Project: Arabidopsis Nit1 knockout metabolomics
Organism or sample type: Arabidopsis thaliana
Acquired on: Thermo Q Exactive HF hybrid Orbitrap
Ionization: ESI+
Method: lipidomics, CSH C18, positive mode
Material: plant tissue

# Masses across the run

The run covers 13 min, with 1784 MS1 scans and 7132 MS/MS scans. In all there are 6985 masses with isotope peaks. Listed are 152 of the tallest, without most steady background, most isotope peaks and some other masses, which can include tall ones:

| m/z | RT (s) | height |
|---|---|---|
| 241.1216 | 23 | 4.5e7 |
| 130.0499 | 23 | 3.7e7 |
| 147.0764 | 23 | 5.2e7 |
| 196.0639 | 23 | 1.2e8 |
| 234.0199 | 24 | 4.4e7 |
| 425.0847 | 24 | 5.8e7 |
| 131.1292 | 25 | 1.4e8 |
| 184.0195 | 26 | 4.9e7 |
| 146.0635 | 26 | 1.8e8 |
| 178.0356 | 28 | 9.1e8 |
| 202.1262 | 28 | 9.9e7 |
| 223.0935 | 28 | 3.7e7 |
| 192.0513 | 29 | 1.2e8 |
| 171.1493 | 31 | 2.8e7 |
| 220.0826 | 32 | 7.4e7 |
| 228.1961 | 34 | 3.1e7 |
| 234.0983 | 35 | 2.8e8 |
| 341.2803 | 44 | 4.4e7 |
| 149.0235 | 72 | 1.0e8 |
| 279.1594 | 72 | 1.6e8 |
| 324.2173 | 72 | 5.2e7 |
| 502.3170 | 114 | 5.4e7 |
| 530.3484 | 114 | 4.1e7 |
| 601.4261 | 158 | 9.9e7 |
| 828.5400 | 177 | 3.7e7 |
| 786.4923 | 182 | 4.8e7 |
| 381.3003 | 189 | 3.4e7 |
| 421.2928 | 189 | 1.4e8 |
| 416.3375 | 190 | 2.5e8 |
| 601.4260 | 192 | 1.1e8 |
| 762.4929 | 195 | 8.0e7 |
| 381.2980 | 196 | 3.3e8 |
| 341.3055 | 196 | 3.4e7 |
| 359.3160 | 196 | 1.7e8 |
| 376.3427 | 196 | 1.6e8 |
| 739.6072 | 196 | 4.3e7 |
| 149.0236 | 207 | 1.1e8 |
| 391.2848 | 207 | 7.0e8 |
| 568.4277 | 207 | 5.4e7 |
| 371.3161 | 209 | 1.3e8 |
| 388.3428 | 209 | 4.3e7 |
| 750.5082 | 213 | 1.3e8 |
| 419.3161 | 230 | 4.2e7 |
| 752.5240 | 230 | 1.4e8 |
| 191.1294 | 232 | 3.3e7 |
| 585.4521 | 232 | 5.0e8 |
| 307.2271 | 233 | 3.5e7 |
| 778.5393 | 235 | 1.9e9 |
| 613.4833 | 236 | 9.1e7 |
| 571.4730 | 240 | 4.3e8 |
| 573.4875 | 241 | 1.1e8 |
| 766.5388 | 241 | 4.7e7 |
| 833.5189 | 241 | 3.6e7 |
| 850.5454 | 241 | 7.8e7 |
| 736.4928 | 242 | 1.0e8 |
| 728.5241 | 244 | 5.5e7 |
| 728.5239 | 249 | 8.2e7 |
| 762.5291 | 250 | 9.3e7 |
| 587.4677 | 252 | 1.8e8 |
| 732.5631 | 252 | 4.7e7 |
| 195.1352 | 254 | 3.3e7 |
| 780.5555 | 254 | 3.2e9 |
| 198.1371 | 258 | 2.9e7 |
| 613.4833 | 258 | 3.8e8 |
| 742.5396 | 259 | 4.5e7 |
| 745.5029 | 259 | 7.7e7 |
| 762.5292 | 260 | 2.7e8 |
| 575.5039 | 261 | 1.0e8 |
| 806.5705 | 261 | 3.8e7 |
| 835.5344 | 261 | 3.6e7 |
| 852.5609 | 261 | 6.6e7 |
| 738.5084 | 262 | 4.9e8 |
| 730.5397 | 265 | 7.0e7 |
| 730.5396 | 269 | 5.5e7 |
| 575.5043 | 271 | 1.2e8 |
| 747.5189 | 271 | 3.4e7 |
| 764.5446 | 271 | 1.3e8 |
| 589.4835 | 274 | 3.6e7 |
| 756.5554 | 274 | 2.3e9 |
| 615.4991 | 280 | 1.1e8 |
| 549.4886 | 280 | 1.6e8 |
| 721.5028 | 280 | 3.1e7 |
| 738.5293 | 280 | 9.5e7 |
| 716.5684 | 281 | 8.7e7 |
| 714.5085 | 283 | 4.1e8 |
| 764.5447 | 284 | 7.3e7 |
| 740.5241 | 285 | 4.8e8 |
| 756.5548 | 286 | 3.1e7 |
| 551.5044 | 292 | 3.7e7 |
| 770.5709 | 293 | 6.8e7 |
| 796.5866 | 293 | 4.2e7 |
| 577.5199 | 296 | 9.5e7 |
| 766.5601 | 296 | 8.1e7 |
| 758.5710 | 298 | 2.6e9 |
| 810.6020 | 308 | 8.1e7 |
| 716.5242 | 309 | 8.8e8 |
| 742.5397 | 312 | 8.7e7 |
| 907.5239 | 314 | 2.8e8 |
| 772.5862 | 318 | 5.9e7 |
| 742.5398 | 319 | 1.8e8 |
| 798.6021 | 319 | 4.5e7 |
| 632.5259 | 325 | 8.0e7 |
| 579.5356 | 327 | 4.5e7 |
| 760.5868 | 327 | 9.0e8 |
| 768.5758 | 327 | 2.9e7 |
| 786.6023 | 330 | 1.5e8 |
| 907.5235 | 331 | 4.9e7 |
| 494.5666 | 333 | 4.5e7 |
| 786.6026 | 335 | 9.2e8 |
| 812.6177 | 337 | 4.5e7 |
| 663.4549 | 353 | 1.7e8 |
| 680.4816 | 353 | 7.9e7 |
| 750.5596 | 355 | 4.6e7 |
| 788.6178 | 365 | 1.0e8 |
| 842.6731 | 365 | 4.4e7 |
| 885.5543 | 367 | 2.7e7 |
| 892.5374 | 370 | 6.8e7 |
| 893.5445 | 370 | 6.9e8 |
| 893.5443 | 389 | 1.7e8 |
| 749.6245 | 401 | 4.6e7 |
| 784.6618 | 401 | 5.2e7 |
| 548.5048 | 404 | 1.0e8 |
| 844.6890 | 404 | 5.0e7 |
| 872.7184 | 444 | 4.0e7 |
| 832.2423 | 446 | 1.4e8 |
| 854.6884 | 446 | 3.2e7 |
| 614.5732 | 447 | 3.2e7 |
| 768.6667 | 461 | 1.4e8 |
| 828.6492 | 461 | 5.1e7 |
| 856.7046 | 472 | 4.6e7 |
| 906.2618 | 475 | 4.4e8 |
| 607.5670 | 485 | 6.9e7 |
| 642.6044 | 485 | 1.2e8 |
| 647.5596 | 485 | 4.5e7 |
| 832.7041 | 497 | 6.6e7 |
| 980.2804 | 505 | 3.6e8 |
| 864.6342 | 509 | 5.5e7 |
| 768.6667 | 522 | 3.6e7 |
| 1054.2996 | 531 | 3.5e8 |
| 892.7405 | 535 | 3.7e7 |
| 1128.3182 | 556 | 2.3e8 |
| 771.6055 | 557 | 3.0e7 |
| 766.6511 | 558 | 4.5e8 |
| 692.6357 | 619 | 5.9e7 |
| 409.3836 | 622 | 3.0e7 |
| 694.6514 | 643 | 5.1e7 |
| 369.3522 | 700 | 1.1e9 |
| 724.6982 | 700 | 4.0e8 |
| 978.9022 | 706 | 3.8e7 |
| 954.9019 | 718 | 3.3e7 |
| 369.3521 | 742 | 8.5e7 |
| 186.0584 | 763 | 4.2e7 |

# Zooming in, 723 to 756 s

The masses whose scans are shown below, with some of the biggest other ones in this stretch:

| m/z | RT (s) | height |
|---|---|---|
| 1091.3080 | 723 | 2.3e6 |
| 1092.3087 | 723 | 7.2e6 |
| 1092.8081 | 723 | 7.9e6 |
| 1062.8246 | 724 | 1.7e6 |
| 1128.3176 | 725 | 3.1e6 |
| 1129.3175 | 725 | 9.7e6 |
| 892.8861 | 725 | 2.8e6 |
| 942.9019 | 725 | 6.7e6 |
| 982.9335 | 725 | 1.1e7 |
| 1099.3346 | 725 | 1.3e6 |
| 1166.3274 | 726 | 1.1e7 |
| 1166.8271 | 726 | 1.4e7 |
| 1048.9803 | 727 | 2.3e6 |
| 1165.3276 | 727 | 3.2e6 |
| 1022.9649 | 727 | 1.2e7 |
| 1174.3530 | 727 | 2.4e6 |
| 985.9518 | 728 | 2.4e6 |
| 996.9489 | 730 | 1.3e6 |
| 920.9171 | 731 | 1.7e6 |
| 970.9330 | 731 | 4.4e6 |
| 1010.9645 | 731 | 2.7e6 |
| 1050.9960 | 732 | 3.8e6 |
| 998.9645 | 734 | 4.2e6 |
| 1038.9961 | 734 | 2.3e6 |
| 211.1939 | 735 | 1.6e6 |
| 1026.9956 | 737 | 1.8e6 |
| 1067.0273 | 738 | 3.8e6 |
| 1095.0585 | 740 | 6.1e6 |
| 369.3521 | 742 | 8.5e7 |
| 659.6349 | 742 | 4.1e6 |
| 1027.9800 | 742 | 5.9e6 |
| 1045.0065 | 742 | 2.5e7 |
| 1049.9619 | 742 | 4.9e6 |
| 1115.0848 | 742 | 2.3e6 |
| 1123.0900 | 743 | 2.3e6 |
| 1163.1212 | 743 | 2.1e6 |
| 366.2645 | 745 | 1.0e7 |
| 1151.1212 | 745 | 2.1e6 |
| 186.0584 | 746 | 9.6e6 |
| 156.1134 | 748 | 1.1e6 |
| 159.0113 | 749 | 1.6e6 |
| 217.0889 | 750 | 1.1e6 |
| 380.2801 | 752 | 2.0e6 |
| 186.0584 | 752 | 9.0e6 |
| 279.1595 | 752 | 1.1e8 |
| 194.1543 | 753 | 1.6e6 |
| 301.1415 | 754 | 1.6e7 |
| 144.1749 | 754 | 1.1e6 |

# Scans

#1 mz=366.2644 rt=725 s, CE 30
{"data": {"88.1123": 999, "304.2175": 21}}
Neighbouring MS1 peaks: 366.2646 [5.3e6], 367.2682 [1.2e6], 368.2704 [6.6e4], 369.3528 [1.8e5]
Composition C21H36NO4+; not identified further. This scan alone may not settle the call.
Annotated peaks: 88.1123 C5H14N+

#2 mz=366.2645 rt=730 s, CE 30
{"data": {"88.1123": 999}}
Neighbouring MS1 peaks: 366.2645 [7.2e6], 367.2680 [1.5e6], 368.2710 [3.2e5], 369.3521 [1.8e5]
Composition C21H36NO4+; not identified further. This scan alone may not settle the call.
Annotated peaks: 88.1123 C5H14N+

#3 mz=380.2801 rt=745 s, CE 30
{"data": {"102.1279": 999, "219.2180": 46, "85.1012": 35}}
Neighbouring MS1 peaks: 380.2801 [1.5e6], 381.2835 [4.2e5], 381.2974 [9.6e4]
Ion formula probably C22H38NO4+.
Annotated peaks: 102.1279 C6H16N+

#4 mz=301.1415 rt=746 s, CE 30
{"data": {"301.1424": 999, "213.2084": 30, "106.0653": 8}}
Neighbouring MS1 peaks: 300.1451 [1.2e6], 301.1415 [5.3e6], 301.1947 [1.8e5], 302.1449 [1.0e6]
Composition C16H22NaO4+; not identified further. Another ion of the same compound would help confirm this.

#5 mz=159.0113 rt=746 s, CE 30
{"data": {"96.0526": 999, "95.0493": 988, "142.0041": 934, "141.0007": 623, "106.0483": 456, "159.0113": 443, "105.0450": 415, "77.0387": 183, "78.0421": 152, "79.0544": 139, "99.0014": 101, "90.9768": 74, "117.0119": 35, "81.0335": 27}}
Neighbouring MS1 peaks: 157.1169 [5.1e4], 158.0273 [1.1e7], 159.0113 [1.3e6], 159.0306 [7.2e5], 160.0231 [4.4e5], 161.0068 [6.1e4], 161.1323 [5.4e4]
Composition C6H7O3S+; not identified further. Much of the strong signal is not assigned to this ion.

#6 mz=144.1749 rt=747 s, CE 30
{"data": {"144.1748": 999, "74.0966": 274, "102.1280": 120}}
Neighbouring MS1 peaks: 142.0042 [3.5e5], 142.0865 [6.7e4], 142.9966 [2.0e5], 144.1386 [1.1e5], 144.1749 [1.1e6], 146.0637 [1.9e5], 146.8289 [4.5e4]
C9H22N+; most likely C9H21N as [M+H]+. No structure assigned. Class: Organonitrogen compounds.
Annotated peaks: 144.1748 C9H22N+ (precursor); 102.1280 C6H16N+ (loss of C3H6); 74.0966 C4H12N+ (loss of C5H10)

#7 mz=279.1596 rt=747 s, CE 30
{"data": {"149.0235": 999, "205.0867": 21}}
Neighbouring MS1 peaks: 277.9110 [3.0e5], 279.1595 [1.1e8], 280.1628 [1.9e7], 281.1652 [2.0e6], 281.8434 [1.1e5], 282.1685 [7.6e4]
Tentatively Dibutyl phthalate, CCCCOC(=O)c1ccccc1C(=O)OCCCC or a related isomer (C16H22O4, [M+H]+). Class: Benzene and substituted derivatives.
Annotated peaks: 149.0235 C8H5O3+
Chance of each structure for C16H22O4 [M+H]+: Dibutyl phthalate, CCCCOC(=O)c1ccccc1C(=O)OCCCC: 0.47; Diisobutyl phthalate, CC(C)COC(=O)c1ccccc1C(=O)OCC(C)C: 0.06; Octyl hydrogen phthalate, CCCCCCCCOC(=O)c1ccccc1C(=O)O: 0.05; other: 0.42

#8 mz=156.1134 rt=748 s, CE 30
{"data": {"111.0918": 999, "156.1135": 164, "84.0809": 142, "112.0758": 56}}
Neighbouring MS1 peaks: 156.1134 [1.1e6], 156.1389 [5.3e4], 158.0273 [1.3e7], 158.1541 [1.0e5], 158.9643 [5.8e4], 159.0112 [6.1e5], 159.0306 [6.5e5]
C7H14N3O+; most likely C7H13N3O as [M+H]+. No structure assigned.
Annotated peaks: 156.1135 C7H14N3O+ (precursor); 112.0758 C6H10NO+ (loss of CH4N2); 111.0918 C6H11N2+ (loss of CH3NO); 84.0809 C5H10N+ (loss of C2H4N2O)

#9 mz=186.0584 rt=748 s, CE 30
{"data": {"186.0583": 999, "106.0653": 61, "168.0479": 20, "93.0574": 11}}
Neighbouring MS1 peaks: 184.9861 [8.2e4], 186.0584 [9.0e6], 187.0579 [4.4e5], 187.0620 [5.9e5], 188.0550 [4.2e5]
Ion formula probably C8H12NO2S+. The call may need more than this one scan.
Annotated peaks: 186.0583 C8H12NO2S+ (precursor); 168.0479 C8H10NOS+ (loss of H2O); 106.0653 C7H8N+ (loss of CH4O2S); 93.0574 C6H7N+•

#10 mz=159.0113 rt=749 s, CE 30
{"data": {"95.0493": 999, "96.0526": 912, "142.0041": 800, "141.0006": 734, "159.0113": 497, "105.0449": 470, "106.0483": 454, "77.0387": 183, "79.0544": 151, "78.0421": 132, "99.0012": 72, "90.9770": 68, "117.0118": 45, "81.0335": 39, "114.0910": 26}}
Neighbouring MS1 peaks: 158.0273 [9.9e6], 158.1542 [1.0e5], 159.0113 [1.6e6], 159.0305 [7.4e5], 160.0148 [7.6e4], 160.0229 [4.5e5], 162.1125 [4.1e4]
[M+H]+ of C6H6O3S: Benzenesulfonic acid, O=S(=O)(O)c1ccccc1. Much of the strong signal is not assigned to this ion.

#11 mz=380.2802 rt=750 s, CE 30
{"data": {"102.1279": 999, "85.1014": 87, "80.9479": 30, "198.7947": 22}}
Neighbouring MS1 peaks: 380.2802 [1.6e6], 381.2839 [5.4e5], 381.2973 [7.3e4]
Ion formula probably C22H38NO4+.
Annotated peaks: 102.1279 C6H16N+; 85.1014 C6H13+

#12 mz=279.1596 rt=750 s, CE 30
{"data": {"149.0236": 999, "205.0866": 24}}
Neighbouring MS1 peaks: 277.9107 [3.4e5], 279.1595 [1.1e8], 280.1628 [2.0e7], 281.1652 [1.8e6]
Tentatively Dibutyl phthalate, CCCCOC(=O)c1ccccc1C(=O)OCCCC or a related isomer (C16H22O4, [M+H]+).
Annotated peaks: 149.0236 C8H5O3+
Chance of each structure for C16H22O4 [M+H]+: Dibutyl phthalate, CCCCOC(=O)c1ccccc1C(=O)OCCCC: 0.48; Diisobutyl phthalate, CC(C)COC(=O)c1ccccc1C(=O)OCC(C)C: 0.07; Octyl hydrogen phthalate, CCCCCCCCOC(=O)c1ccccc1C(=O)O: 0.05; other: 0.40

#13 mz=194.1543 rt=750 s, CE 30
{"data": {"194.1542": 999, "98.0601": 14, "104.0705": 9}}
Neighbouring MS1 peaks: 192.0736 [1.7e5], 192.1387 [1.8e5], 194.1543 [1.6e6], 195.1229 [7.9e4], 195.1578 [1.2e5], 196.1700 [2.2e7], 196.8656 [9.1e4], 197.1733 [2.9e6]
Ion formula probably C12H20NO+.
Annotated peaks: 194.1542 C12H20NO+ (precursor); 98.0601 C5H8NO+ (loss of C7H12)

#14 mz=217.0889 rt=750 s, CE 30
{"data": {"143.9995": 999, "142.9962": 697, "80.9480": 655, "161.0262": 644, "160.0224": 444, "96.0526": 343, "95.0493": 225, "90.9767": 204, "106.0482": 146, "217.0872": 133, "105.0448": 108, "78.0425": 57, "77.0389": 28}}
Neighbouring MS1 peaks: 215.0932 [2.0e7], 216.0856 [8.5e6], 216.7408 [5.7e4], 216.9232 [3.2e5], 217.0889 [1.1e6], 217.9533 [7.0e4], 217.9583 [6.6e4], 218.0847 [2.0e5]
Neutral losses: C4H8 to 161.0262. Small ions: 95.0493 C6H7O+.

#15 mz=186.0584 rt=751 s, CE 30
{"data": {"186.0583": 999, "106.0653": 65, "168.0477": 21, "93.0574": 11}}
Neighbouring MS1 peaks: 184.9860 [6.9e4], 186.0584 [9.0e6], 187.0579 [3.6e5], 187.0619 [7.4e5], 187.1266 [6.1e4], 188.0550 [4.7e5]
Ion formula probably C8H12NO2S+. The call may need more than this one scan.
Annotated peaks: 186.0583 C8H12NO2S+ (precursor); 168.0477 C8H10NOS+ (loss of H2O); 106.0653 C7H8N+ (loss of CH4O2S); 93.0574 C6H7N+•

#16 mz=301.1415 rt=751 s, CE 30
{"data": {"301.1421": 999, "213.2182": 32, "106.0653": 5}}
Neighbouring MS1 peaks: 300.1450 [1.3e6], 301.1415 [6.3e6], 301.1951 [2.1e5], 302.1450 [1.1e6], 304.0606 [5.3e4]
Composition C16H22NaO4+; not identified further. Another ion of the same compound would help confirm this.

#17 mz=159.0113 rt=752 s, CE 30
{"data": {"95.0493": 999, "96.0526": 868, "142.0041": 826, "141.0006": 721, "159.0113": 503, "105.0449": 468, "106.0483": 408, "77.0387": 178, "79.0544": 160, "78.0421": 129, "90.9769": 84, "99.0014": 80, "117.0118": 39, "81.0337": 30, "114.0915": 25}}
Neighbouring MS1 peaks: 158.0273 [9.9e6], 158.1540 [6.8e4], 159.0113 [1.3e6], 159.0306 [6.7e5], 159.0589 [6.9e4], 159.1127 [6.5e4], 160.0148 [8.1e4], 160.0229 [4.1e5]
[M+H]+ of C6H6O3S: Benzenesulfonic acid, O=S(=O)(O)c1ccccc1. Much of the strong signal is not assigned to this ion.

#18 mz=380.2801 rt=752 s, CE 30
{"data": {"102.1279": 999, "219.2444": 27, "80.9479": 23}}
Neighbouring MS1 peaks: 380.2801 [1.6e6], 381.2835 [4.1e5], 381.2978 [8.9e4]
Ion formula probably C22H38NO4+.
Annotated peaks: 102.1279 C6H16N+

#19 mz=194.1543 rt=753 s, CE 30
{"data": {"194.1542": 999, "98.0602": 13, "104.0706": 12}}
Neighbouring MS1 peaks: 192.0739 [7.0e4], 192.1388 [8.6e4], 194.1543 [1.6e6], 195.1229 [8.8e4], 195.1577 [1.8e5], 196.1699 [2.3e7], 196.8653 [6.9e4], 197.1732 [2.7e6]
Ion formula probably C12H20NO+.
Annotated peaks: 194.1542 C12H20NO+ (precursor); 98.0602 C5H8NO+ (loss of C7H12)

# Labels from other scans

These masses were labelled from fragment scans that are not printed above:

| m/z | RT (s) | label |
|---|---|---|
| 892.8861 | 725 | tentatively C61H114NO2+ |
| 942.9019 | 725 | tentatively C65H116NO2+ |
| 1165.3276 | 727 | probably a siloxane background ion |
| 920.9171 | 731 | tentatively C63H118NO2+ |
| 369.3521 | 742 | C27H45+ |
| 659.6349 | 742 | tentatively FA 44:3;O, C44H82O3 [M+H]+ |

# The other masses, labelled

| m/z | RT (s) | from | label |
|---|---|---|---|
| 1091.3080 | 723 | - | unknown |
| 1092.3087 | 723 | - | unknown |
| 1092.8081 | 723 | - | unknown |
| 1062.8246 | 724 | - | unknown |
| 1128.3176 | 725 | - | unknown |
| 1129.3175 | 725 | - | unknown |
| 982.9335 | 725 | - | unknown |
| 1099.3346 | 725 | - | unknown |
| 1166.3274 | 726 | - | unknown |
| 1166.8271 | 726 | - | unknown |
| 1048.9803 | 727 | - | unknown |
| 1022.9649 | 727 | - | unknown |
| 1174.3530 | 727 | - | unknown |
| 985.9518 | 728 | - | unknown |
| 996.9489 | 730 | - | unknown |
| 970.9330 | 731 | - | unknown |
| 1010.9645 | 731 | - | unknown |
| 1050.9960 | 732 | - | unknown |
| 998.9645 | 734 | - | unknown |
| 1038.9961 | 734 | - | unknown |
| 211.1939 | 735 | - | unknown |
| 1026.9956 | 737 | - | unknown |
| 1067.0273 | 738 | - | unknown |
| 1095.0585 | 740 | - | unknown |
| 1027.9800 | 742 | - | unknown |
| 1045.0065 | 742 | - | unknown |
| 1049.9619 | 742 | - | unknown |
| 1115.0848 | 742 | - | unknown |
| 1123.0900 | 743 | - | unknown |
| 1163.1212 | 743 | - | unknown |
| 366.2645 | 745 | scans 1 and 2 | probably C21H36NO4+ |
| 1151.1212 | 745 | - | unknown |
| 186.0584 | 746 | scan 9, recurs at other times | tentatively C8H12NO2S+ (perhaps background, or a peak's tail) |
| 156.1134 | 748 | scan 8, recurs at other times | probably C7H13N3O [M+H]+ (perhaps background, or a peak's tail) |
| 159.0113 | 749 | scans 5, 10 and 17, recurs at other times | likely Benzenesulfonic acid, C6H6O3S [M+H]+ (the spectrum may be mixed), usually a lab contaminant (perhaps background, or a peak's tail) |
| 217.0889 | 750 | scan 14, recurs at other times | unknown (perhaps background, or a peak's tail) |
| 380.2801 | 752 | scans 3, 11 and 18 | tentatively C22H38NO4+ |
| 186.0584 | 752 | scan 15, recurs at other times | tentatively C8H12NO2S+ (perhaps background, or a peak's tail) |
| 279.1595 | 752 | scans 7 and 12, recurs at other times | tentatively Dibutyl phthalate or an isomer, C16H22O4 [M+H]+, usually a lab contaminant (perhaps background, or a peak's tail) |
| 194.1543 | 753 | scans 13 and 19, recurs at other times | tentatively C12H20NO+ (perhaps background, or a peak's tail) |
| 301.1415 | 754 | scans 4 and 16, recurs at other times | probably C16H22NaO4+ (perhaps background, or a peak's tail) |
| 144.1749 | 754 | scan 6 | probably C9H21N [M+H]+ |